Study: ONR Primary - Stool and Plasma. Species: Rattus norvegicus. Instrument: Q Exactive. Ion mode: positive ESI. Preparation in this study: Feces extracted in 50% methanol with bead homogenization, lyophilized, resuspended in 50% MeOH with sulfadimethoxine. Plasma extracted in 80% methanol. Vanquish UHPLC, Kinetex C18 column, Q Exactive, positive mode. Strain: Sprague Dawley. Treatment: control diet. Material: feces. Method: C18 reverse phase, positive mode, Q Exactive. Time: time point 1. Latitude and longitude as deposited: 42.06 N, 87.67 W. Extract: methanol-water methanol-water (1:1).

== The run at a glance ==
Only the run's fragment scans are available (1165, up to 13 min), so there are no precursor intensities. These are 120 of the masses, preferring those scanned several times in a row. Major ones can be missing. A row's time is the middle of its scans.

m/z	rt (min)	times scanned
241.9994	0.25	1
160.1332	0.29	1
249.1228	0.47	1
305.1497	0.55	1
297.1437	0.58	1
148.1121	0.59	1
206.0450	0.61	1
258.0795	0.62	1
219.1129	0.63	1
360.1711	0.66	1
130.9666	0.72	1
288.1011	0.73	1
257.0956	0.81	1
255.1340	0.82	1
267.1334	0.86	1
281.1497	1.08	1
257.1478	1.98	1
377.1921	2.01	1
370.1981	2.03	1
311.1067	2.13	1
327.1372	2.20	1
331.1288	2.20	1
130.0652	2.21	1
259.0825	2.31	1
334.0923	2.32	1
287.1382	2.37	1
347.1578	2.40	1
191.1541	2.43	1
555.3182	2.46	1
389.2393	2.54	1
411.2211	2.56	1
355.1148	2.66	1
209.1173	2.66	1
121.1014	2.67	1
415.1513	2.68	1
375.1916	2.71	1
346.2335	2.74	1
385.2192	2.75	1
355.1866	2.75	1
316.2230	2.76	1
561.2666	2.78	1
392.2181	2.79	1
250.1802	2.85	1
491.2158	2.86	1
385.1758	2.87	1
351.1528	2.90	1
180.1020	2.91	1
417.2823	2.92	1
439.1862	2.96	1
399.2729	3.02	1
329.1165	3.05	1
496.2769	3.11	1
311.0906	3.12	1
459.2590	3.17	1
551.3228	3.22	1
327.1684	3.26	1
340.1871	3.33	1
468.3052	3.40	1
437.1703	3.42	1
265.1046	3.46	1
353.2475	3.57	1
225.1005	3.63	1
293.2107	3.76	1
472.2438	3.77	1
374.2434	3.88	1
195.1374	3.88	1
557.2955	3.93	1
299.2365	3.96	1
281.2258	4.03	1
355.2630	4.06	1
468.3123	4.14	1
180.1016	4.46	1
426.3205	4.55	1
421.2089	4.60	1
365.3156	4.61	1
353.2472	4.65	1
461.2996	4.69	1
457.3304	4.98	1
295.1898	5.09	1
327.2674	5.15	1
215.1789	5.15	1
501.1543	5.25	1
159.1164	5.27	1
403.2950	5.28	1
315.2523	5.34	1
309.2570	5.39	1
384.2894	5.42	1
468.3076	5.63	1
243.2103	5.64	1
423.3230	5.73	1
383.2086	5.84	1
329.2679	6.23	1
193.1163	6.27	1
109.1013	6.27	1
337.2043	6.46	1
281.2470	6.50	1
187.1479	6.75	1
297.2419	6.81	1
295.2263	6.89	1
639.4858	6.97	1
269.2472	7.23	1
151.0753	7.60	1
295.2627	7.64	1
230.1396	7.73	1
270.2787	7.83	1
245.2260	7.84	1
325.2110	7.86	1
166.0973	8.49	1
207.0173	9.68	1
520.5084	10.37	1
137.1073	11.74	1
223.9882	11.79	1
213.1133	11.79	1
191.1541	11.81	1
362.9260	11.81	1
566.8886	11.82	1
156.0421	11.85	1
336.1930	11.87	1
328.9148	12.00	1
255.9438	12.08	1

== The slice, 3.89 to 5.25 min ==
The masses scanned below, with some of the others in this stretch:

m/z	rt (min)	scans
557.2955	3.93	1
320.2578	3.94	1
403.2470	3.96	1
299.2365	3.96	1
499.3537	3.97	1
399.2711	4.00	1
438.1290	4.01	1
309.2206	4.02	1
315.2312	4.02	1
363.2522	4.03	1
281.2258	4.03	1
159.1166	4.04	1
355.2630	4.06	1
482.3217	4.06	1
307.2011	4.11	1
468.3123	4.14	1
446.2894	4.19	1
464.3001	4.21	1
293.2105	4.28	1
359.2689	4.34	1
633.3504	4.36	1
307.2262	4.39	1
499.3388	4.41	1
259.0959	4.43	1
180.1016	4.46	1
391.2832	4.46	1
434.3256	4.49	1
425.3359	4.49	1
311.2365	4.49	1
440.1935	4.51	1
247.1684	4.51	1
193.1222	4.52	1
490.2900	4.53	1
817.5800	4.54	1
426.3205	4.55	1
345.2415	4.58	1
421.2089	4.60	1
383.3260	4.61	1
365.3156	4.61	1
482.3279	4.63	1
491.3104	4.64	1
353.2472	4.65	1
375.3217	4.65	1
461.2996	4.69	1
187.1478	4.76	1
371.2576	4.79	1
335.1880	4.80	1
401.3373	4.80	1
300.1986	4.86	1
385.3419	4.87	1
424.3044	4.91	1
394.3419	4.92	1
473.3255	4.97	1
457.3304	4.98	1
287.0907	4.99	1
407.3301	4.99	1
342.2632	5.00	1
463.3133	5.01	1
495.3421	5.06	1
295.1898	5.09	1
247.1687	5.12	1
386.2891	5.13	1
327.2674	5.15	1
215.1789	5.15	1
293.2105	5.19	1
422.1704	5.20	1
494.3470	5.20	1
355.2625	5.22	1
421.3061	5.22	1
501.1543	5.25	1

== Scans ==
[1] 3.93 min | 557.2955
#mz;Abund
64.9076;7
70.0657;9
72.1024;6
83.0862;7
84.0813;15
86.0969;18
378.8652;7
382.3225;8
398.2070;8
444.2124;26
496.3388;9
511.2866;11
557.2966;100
By mass alone: 86.0969 C5H12N+, 84.0813 C5H10N+, 83.0862 C6H11+, 70.0657 C4H8N+. Formula candidates: C29H41N4O7+ 0.11. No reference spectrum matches.

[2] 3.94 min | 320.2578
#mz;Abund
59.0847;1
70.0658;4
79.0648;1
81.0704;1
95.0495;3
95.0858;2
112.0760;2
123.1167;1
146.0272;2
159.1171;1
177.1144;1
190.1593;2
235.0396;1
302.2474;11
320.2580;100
Likely formula C20H33NO2 ([M+H]+, ion C20H34NO2+).
Peak assignments:
59.0847 C4H11+
70.0658 C4H8N+
81.0704 C6H9+
95.0495 C6H7O+
95.0858 C7H11+
112.0760 C6H10NO+
123.1167 C9H15+
159.1171 C12H15+
190.1593 C13H20N+
302.2474 C20H32NO+
320.2580 C20H34NO2+ (precursor)
Possible structures for C20H33NO2 [M+H]+ (probability):
CC1CCC2C(C)(C)CCCC2(C)C1(O)CCC1=CC(=O)NC1: 0.07
CC1CCC2C(C)(C)CCCC2(C)C1(O)CCC1=CCNC1=O: 0.05
none of these: 0.88

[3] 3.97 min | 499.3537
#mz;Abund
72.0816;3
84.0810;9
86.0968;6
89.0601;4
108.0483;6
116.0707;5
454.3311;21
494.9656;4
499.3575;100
By mass alone: 116.0707 C5H10NO2+, 89.0601 C4H9O2+, 86.0968 C5H12N+, 84.0810 C5H10N+. No confident formula. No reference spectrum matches.

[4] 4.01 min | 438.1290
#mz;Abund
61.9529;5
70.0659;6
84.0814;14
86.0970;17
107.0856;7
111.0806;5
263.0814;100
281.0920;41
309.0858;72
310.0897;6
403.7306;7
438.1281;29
Likely formula C22H19N3O7 ([M+H]+, ion C22H20N3O7+).
Peak assignments:
70.0659 C4H8N+
84.0814 C5H10N+
107.0856 C8H11+
111.0806 C7H11O+
263.0814 C16H11N2O2+
281.0920 C16H13N2O3+
309.0858 C14H15NO7+•
438.1281 C22H20N3O7+ (precursor)
Possible structures for C22H19N3O7 [M+H]+ (probability):
O=C(O)CCC(NC(=O)c1cc2c([nH]c3ccccc32)c(-c2ccc(CO)o2)n1)C(=O)O (in silico): 0.21
none of these: 0.79

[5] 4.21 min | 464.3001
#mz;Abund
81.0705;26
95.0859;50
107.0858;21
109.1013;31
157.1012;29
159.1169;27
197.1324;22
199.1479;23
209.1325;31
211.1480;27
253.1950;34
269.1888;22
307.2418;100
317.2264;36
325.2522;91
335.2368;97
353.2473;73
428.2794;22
Likely formula C26H41NO6 ([M+H]+, ion C26H42NO6+). Class: Steroids and steroid derivatives.
Peak assignments:
81.0705 C6H9+
95.0859 C7H11+
107.0858 C8H11+
109.1013 C8H13+
157.1012 C12H13+
159.1169 C12H15+
197.1324 C15H17+
199.1479 C15H19+
209.1325 C16H17+
211.1480 C16H19+
253.1950 C19H25+
307.2418 C23H31+
317.2264 C24H29+
325.2522 C23H33O+
335.2368 C24H31O+
353.2473 C24H33O2+
428.2794 C26H38NO4+
Possible structures for C26H41NO6 [M+H]+ (probability):
CC(=CCC(=O)NCC(=O)O)C1CCC2C3C(O)C(O)C4CC(O)CCC4(C)C3CCC12C (in silico): 0.11
none of these: 0.89

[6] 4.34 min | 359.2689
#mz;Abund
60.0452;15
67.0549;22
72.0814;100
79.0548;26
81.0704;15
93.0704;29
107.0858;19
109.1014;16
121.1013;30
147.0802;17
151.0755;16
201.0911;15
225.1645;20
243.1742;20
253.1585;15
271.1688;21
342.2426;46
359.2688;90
Best ion formula, uncertain: C22H35N2O2+.
Peak assignments:
60.0452 C2H6NO+
67.0549 C5H7+
72.0814 C4H10N+
79.0548 C6H7+
81.0704 C6H9+
93.0704 C7H9+
107.0858 C8H11+
109.1014 C8H13+
121.1013 C9H13+
147.0802 C10H11O+
151.0755 C9H11O2+
201.0911 C13H13O2+
225.1645 C17H21+
243.1742 C17H23O+
271.1688 C18H23O2+
342.2426 C22H32NO2+
359.2688 C22H35N2O2+ (precursor)

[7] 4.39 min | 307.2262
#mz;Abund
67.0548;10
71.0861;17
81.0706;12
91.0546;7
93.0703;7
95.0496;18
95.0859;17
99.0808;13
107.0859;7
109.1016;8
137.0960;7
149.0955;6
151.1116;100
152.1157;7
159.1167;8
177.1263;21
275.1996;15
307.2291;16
Composition C19H31O3+; not identified further.
Peak assignments:
67.0548 C5H7+
71.0861 C5H11+
81.0706 C6H9+
91.0546 C7H7+
93.0703 C7H9+
95.0496 C6H7O+
95.0859 C7H11+
99.0808 C6H11O+
107.0859 C8H11+
109.1016 C8H13+
137.0960 C9H13O+
149.0955 C10H13O+
151.1116 C10H15O+
159.1167 C12H15+
307.2291 C19H31O3+ (precursor)
Possible structures for C19H30O3 [M+H]+ (probability):
methyl 9-(5-pentylfuran-2-yl)non-8-enoate, CCCCCc1ccc(C=CCCCCCCC(=O)OC)o1: 0.08
CCC=CCC1C(=O)C=CC1CCCCCCCC(=O)OC: 0.04
none of these: 0.88

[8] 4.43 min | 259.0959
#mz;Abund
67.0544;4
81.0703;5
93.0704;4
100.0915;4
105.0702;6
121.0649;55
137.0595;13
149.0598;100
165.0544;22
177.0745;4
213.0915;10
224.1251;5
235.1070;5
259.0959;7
Composition C15H15O4+; not identified further.
Peak assignments:
67.0544 C5H7+
81.0703 C6H9+
93.0704 C7H9+
105.0702 C8H9+
121.0649 C8H9O+
137.0595 C8H9O2+
149.0598 C9H9O2+
165.0544 C9H9O3+
213.0915 C14H13O2+
259.0959 C15H15O4+ (precursor)

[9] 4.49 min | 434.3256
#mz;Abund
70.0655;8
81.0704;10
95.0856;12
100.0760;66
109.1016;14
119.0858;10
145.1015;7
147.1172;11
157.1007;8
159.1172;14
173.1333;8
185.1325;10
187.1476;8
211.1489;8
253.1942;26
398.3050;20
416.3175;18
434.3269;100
Composition C26H44NO4+; not identified further.
Peak assignments:
70.0655 C4H8N+
81.0704 C6H9+
95.0856 C7H11+
100.0760 C5H10NO+
109.1016 C8H13+
119.0858 C9H11+
145.1015 C11H13+
147.1172 C11H15+
157.1007 C12H13+
159.1172 C12H15+
173.1333 C13H17+
185.1325 C14H17+
187.1476 C14H19+
211.1489 C16H19+
398.3050 C26H40NO2+
416.3175 C26H42NO3+
434.3269 C26H44NO4+ (precursor)
Possible structures for C26H43NO4 [M+H]+ (probability):
CC(C=CC(=O)N(C)C)C1CCC2C3C(O)C(O)C4CC(O)CCC4(C)C3CCC12C (in silico): 0.14
none of these: 0.86

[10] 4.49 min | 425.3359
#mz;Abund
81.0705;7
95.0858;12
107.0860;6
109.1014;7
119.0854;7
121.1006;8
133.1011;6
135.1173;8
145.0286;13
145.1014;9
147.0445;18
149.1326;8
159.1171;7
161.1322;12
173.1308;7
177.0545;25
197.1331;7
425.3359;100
By mass alone: 161.1322 C12H17+, 159.1171 C12H15+, 149.1326 C11H17+, 145.1014 C11H13+, 135.1173 C10H15+, 133.1011 C10H13+, 119.0854 C9H11+, 109.1014 C8H13+, 107.0860 C8H11+, 95.0858 C7H11+, 81.0705 C6H9+. No confident formula. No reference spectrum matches.

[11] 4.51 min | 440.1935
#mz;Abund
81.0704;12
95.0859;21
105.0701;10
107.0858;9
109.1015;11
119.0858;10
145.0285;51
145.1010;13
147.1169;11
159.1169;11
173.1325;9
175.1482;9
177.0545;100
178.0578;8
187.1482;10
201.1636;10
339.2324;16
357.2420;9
By mass alone: 173.1325 C13H17+, 159.1169 C12H15+, 147.1169 C11H15+, 145.1010 C11H13+, 119.0858 C9H11+, 109.1015 C8H13+, 107.0858 C8H11+, 105.0701 C8H9+, 95.0859 C7H11+, 81.0704 C6H9+. No confident formula. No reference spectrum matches.

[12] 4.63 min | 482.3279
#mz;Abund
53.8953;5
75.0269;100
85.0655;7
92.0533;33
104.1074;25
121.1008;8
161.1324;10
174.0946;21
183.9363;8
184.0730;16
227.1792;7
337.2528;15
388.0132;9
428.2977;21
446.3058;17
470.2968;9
Likely formula C27H47NO4S ([M+H]+, ion C27H48NO4S+). Class: Steroids and steroid derivatives.
Peak assignments:
75.0269 C3H7S+
85.0655 C5H9O+
92.0533 C3H10NS+
104.1074 C5H14NO+
121.1008 C9H13+
161.1324 C12H17+
174.0946 C8H16NOS+
227.1792 C17H23+
337.2528 C24H33O+
428.2977 C27H42NOS+
Possible structures for C27H47NO4S [M+H]+ (probability):
CSCCNC(=O)CCC(C)C1CCC2C3C(O)C(O)C4CC(O)CCC4(C)C3CCC12C: 0.38
CSCCNC(=O)CCC(C)C1CCC2C3C(O)CC4CC(O)CCC4(C)C3CC(O)C12C: 0.30
none of these: 0.32

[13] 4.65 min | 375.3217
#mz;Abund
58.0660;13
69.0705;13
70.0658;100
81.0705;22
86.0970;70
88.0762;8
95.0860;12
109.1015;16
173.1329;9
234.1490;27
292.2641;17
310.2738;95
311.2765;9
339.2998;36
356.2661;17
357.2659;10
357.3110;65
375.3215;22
Composition C20H43N2O4+; not identified further.
Peak assignments:
58.0660 C3H8N+
69.0705 C5H9+
70.0658 C4H8N+
81.0705 C6H9+
86.0970 C5H12N+
88.0762 C4H10NO+
95.0860 C7H11+
109.1015 C8H13+
173.1329 C13H17+
292.2641 C19H34NO+
310.2738 C19H36NO2+
357.3110 C20H41N2O3+
375.3215 C20H43N2O4+ (precursor)

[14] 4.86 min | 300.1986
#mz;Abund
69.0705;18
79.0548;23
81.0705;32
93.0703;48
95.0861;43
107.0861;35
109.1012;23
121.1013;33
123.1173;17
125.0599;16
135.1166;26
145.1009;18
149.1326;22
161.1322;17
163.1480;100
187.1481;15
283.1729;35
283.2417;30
Composition C16H30NO2S+; not identified further.
Peak assignments:
69.0705 C5H9+
79.0548 C6H7+
81.0705 C6H9+
93.0703 C7H9+
95.0861 C7H11+
107.0861 C8H11+
109.1012 C8H13+
121.1013 C9H13+
123.1173 C9H15+
125.0599 C7H9O2+
135.1166 C10H15+
145.1009 C11H13+
149.1326 C11H17+
161.1322 C12H17+
163.1480 C12H19+
187.1481 C14H19+
283.1729 C16H27O2S+

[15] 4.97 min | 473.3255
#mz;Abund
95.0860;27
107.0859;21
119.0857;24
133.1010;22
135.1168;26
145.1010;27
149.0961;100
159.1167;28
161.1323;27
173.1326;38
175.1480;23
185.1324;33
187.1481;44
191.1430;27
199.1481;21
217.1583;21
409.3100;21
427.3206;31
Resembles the [M+H]+ spectrum of a known compound (C=C(C)C1CCC2(C(=O)O)CCC3(C)C(CCC4C5(C)CCC(=O)C(C)(C)C5C(O)CC43C)C12, m/z 471.3469); the precursor differs by +O -CH2. Likely C29H44O5, observed as [M+H]+. The formula is firmer than the structure.
Peak assignments:
95.0860 C7H11+
107.0859 C8H11+
119.0857 C9H11+
133.1010 C10H13+
135.1168 C10H15+
145.1010 C11H13+
149.0961 C10H13O+
159.1167 C12H15+
161.1323 C12H17+
173.1326 C13H17+
175.1480 C13H19+
185.1324 C14H17+
187.1481 C14H19+
191.1430 C13H19O+
199.1481 C15H19+
217.1583 C15H21O+
409.3100 C28H41O2+

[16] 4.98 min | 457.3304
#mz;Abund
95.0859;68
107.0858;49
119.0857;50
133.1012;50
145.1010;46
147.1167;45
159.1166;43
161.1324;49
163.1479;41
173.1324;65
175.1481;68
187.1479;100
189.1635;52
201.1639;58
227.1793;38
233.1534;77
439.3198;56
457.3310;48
Composition C29H45O4+; not identified further.
Peak assignments:
95.0859 C7H11+
107.0858 C8H11+
119.0857 C9H11+
133.1012 C10H13+
145.1010 C11H13+
147.1167 C11H15+
159.1166 C12H15+
161.1324 C12H17+
163.1479 C12H19+
173.1324 C13H17+
175.1481 C13H19+
187.1479 C14H19+
189.1635 C14H21+
201.1639 C15H21+
227.1793 C17H23+
233.1534 C15H21O2+
439.3198 C29H43O3+
457.3310 C29H45O4+ (precursor)

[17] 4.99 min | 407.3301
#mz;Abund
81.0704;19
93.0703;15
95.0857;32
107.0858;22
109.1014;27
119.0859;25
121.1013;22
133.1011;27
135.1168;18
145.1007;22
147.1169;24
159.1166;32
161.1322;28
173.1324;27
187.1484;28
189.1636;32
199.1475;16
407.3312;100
Composition C29H43O+; not identified further.
Peak assignments:
81.0704 C6H9+
93.0703 C7H9+
95.0857 C7H11+
107.0858 C8H11+
109.1014 C8H13+
119.0859 C9H11+
121.1013 C9H13+
133.1011 C10H13+
135.1168 C10H15+
145.1007 C11H13+
147.1169 C11H15+
159.1166 C12H15+
161.1322 C12H17+
173.1324 C13H17+
187.1484 C14H19+
189.1636 C14H21+
199.1475 C15H19+
407.3312 C29H43O+ (precursor)

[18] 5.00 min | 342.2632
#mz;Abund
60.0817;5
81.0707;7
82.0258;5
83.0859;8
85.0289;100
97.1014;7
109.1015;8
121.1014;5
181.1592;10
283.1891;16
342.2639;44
Lipid: CAR 12:1 (C19H35NO4, [M+H]+). Double-bond position and branching are not determined.
Peak assignments:
60.0817 C3H10N+
81.0707 C6H9+
83.0859 C6H11+
85.0289 C4H5O2+
97.1014 C7H13+
109.1015 C8H13+
121.1014 C9H13+
181.1592 C12H21O+
342.2639 C19H36NO4+ (precursor)

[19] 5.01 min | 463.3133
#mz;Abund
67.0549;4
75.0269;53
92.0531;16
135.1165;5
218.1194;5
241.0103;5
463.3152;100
By mass alone: 135.1165 C10H15+, 67.0549 C5H7+. Formula candidates: C30H43N2S+ 0.31. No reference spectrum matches.

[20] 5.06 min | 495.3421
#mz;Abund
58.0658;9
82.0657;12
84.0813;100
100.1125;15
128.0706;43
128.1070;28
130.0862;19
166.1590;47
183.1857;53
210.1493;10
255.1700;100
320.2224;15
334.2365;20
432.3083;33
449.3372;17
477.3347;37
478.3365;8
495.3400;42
Composition C27H47N2O6+; not identified further.
Peak assignments:
58.0658 C3H8N+
82.0657 C5H8N+
84.0813 C5H10N+
100.1125 C6H14N+
128.0706 C6H10NO2+
128.1070 C7H14NO+
130.0862 C6H12NO2+
166.1590 C11H20N+
183.1857 C11H23N2+
210.1493 C12H20NO2+
255.1700 C13H23N2O3+
320.2224 C19H30NO3+
449.3372 C26H45N2O4+
477.3347 C27H45N2O5+
495.3400 C27H47N2O6+ (precursor)

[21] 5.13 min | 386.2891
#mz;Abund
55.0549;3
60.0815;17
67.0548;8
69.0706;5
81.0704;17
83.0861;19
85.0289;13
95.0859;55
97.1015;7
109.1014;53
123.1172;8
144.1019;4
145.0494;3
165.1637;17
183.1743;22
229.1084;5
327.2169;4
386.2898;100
Composition C21H40NO5+; not identified further.
Peak assignments:
55.0549 C4H7+
60.0815 C3H10N+
67.0548 C5H7+
69.0706 C5H9+
81.0704 C6H9+
83.0861 C6H11+
85.0289 C4H5O2+
95.0859 C7H11+
97.1015 C7H13+
109.1014 C8H13+
123.1172 C9H15+
144.1019 C7H14NO2+
145.0494 C6H9O4+
165.1637 C12H21+
183.1743 C12H23O+
229.1084 C11H17O5+
327.2169 C18H31O5+
386.2898 C21H40NO5+ (precursor)

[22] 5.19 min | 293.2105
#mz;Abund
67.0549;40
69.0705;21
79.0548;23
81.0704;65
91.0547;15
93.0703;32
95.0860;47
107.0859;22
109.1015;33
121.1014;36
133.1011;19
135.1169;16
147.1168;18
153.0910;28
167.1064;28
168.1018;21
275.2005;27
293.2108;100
Composition C18H29O3+; not identified further.
Peak assignments:
67.0549 C5H7+
69.0705 C5H9+
79.0548 C6H7+
81.0704 C6H9+
91.0547 C7H7+
93.0703 C7H9+
95.0860 C7H11+
107.0859 C8H11+
109.1015 C8H13+
121.1014 C9H13+
133.1011 C10H13+
135.1169 C10H15+
147.1168 C11H15+
153.0910 C9H13O2+
167.1064 C10H15O2+
275.2005 C18H27O2+
293.2108 C18H29O3+ (precursor)

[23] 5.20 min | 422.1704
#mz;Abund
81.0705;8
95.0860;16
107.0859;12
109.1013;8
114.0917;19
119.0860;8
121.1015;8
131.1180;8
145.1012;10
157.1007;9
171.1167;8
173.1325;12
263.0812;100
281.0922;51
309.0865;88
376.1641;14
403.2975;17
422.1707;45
Likely formula C23H23N3O5 ([M+H]+, ion C23H24N3O5+).
Peak assignments:
81.0705 C6H9+
95.0860 C7H11+
107.0859 C8H11+
109.1013 C8H13+
114.0917 C6H12NO+
119.0860 C9H11+
121.1015 C9H13+
131.1180 C6H15N2O+
145.1012 C11H13+
157.1007 C12H13+
171.1167 C13H15+
173.1325 C13H17+
263.0812 C16H11N2O2+
281.0922 C16H13N2O3+
309.0865 C17H13N2O4+
422.1707 C23H24N3O5+ (precursor)

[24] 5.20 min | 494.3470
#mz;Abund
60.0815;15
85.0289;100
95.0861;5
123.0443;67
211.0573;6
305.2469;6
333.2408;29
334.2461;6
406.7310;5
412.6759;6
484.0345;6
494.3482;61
Lipid: CAR 21:4;O2 (C28H47NO6, [M+H]+). The places of the oxygens and of any double bond are not determined.
Peak assignments:
60.0815 C3H10N+
85.0289 C4H5O2+
95.0861 C7H11+
123.0443 C7H7O2+
494.3482 C28H48NO6+ (precursor)

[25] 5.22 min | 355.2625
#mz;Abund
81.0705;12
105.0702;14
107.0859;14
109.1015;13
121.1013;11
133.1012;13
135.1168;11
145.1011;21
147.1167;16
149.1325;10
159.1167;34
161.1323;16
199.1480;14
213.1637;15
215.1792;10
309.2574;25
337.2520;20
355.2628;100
Neutral formula C24H38O4 ([M+H-2H2O]+); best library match 12-Ketolithocholic acid, SMILES C12CCC3CC(O)CCC3(C)C1CC(=O)C1(C)C(C(C)CCC(=O)O)CCC21. The isomer CC(C=CC(=O)O)C1CCC2C3CCC4CC(O)CCC4(C)C3CC(O)C12C fits about as well.
Peak assignments:
105.0702 C8H9+
107.0859 C8H11+
109.1015 C8H13+
121.1013 C9H13+
133.1012 C10H13+
135.1168 C10H15+
145.1011 C11H13+
147.1167 C11H15+
149.1325 C11H17+
159.1167 C12H15+
161.1323 C12H17+
199.1480 C15H19+
213.1637 C16H21+
215.1792 C16H23+
309.2574 C23H33+
337.2520 C24H33O+
355.2628 C24H35O2+ (precursor)

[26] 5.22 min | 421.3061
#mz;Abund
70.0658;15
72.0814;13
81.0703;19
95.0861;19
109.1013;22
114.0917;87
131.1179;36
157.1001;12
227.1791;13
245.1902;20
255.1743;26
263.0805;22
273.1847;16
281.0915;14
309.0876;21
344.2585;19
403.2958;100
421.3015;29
Best ion formula, uncertain: C24H41N2O4+.
Peak assignments:
70.0658 C4H8N+
72.0814 C4H10N+
81.0703 C6H9+
95.0861 C7H11+
109.1013 C8H13+
114.0917 C6H12NO+
131.1179 C6H15N2O+
227.1791 C17H23+
245.1902 C17H25O+
273.1847 C18H25O2+
344.2585 C22H34NO2+
403.2958 C24H39N2O3+

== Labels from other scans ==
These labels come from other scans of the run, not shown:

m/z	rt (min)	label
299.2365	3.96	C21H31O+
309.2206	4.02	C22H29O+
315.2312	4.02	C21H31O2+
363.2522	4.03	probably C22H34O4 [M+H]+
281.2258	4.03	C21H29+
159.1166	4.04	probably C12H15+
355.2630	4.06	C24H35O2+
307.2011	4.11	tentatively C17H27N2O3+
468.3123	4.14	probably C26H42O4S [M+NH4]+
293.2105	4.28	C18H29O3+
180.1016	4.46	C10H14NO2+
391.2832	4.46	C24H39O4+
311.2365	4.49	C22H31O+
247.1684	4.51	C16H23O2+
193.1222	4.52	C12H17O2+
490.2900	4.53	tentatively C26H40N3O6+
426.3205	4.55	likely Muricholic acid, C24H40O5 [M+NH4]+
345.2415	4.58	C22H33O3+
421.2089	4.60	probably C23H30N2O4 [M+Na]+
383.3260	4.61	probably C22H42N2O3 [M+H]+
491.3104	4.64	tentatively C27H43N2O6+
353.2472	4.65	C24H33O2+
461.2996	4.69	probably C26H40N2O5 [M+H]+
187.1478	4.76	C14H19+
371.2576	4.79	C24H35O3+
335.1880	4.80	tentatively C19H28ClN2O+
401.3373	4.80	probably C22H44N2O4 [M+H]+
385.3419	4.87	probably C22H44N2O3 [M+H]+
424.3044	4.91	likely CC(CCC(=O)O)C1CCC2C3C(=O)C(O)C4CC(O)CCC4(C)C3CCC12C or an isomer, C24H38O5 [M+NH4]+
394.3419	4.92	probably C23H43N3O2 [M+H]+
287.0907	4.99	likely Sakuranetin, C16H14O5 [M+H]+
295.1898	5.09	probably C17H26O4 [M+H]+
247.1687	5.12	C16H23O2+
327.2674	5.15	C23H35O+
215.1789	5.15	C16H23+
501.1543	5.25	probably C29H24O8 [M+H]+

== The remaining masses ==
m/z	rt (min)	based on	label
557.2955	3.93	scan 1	unlabelled
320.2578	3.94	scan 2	probably C20H33NO2 [M+H]+
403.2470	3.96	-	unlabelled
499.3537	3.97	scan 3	unlabelled
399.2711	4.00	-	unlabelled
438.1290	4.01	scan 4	probably C22H19N3O7 [M+H]+
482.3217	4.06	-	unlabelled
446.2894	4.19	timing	probably [M+H-H2O]+ of the molecule that gives 464.3001 (C26H41NO6)
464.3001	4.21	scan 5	probably C26H41NO6 [M+H]+
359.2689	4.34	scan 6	tentatively C22H35N2O2+
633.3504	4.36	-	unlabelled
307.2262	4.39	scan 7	C19H31O3+
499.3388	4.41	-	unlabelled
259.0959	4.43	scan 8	C15H15O4+
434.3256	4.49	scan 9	C26H44NO4+
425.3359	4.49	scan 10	unlabelled
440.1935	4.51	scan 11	unlabelled
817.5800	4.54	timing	probably [2M+H]+ of the molecule that gives 426.3205 (likely Muricholic acid)
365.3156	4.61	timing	probably [M+H-H2O]+ of the molecule that gives 383.3260 (C22H42N2O3)
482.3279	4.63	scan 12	probably C27H47NO4S [M+H]+
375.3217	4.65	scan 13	C20H43N2O4+
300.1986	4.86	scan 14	C16H30NO2S+
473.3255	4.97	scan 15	probably C29H44O5 [M+H]+
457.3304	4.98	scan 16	C29H45O4+
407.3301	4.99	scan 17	C29H43O+
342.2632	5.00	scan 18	CAR 12:1, C19H35NO4 [M+H]+
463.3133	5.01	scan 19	unlabelled
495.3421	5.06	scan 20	C27H47N2O6+
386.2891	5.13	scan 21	C21H40NO5+
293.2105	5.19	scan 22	C18H29O3+
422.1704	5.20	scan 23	probably C23H23N3O5 [M+H]+
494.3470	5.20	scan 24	CAR 21:4;O2, C28H47NO6 [M+H]+
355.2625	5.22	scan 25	putatively 12-Ketolithocholic acid or an isomer, C24H38O4 [M+H-2H2O]+
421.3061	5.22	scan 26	tentatively C24H41N2O4+

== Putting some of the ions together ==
- At 4.21 min, 2 masses probably come from one molecule, C26H41NO6: 464.3001 [M+H]+ and 446.2894 [M+H-H2O]+.
- At 4.55 min, 2 masses probably come from one molecule, likely Muricholic acid (C24H40O5): 426.3205 [M+NH4]+ and 817.5800 [2M+H]+.
- At 4.61 min, 2 masses probably come from one molecule, C22H42N2O3: 383.3260 [M+H]+ and 365.3156 [M+H-H2O]+.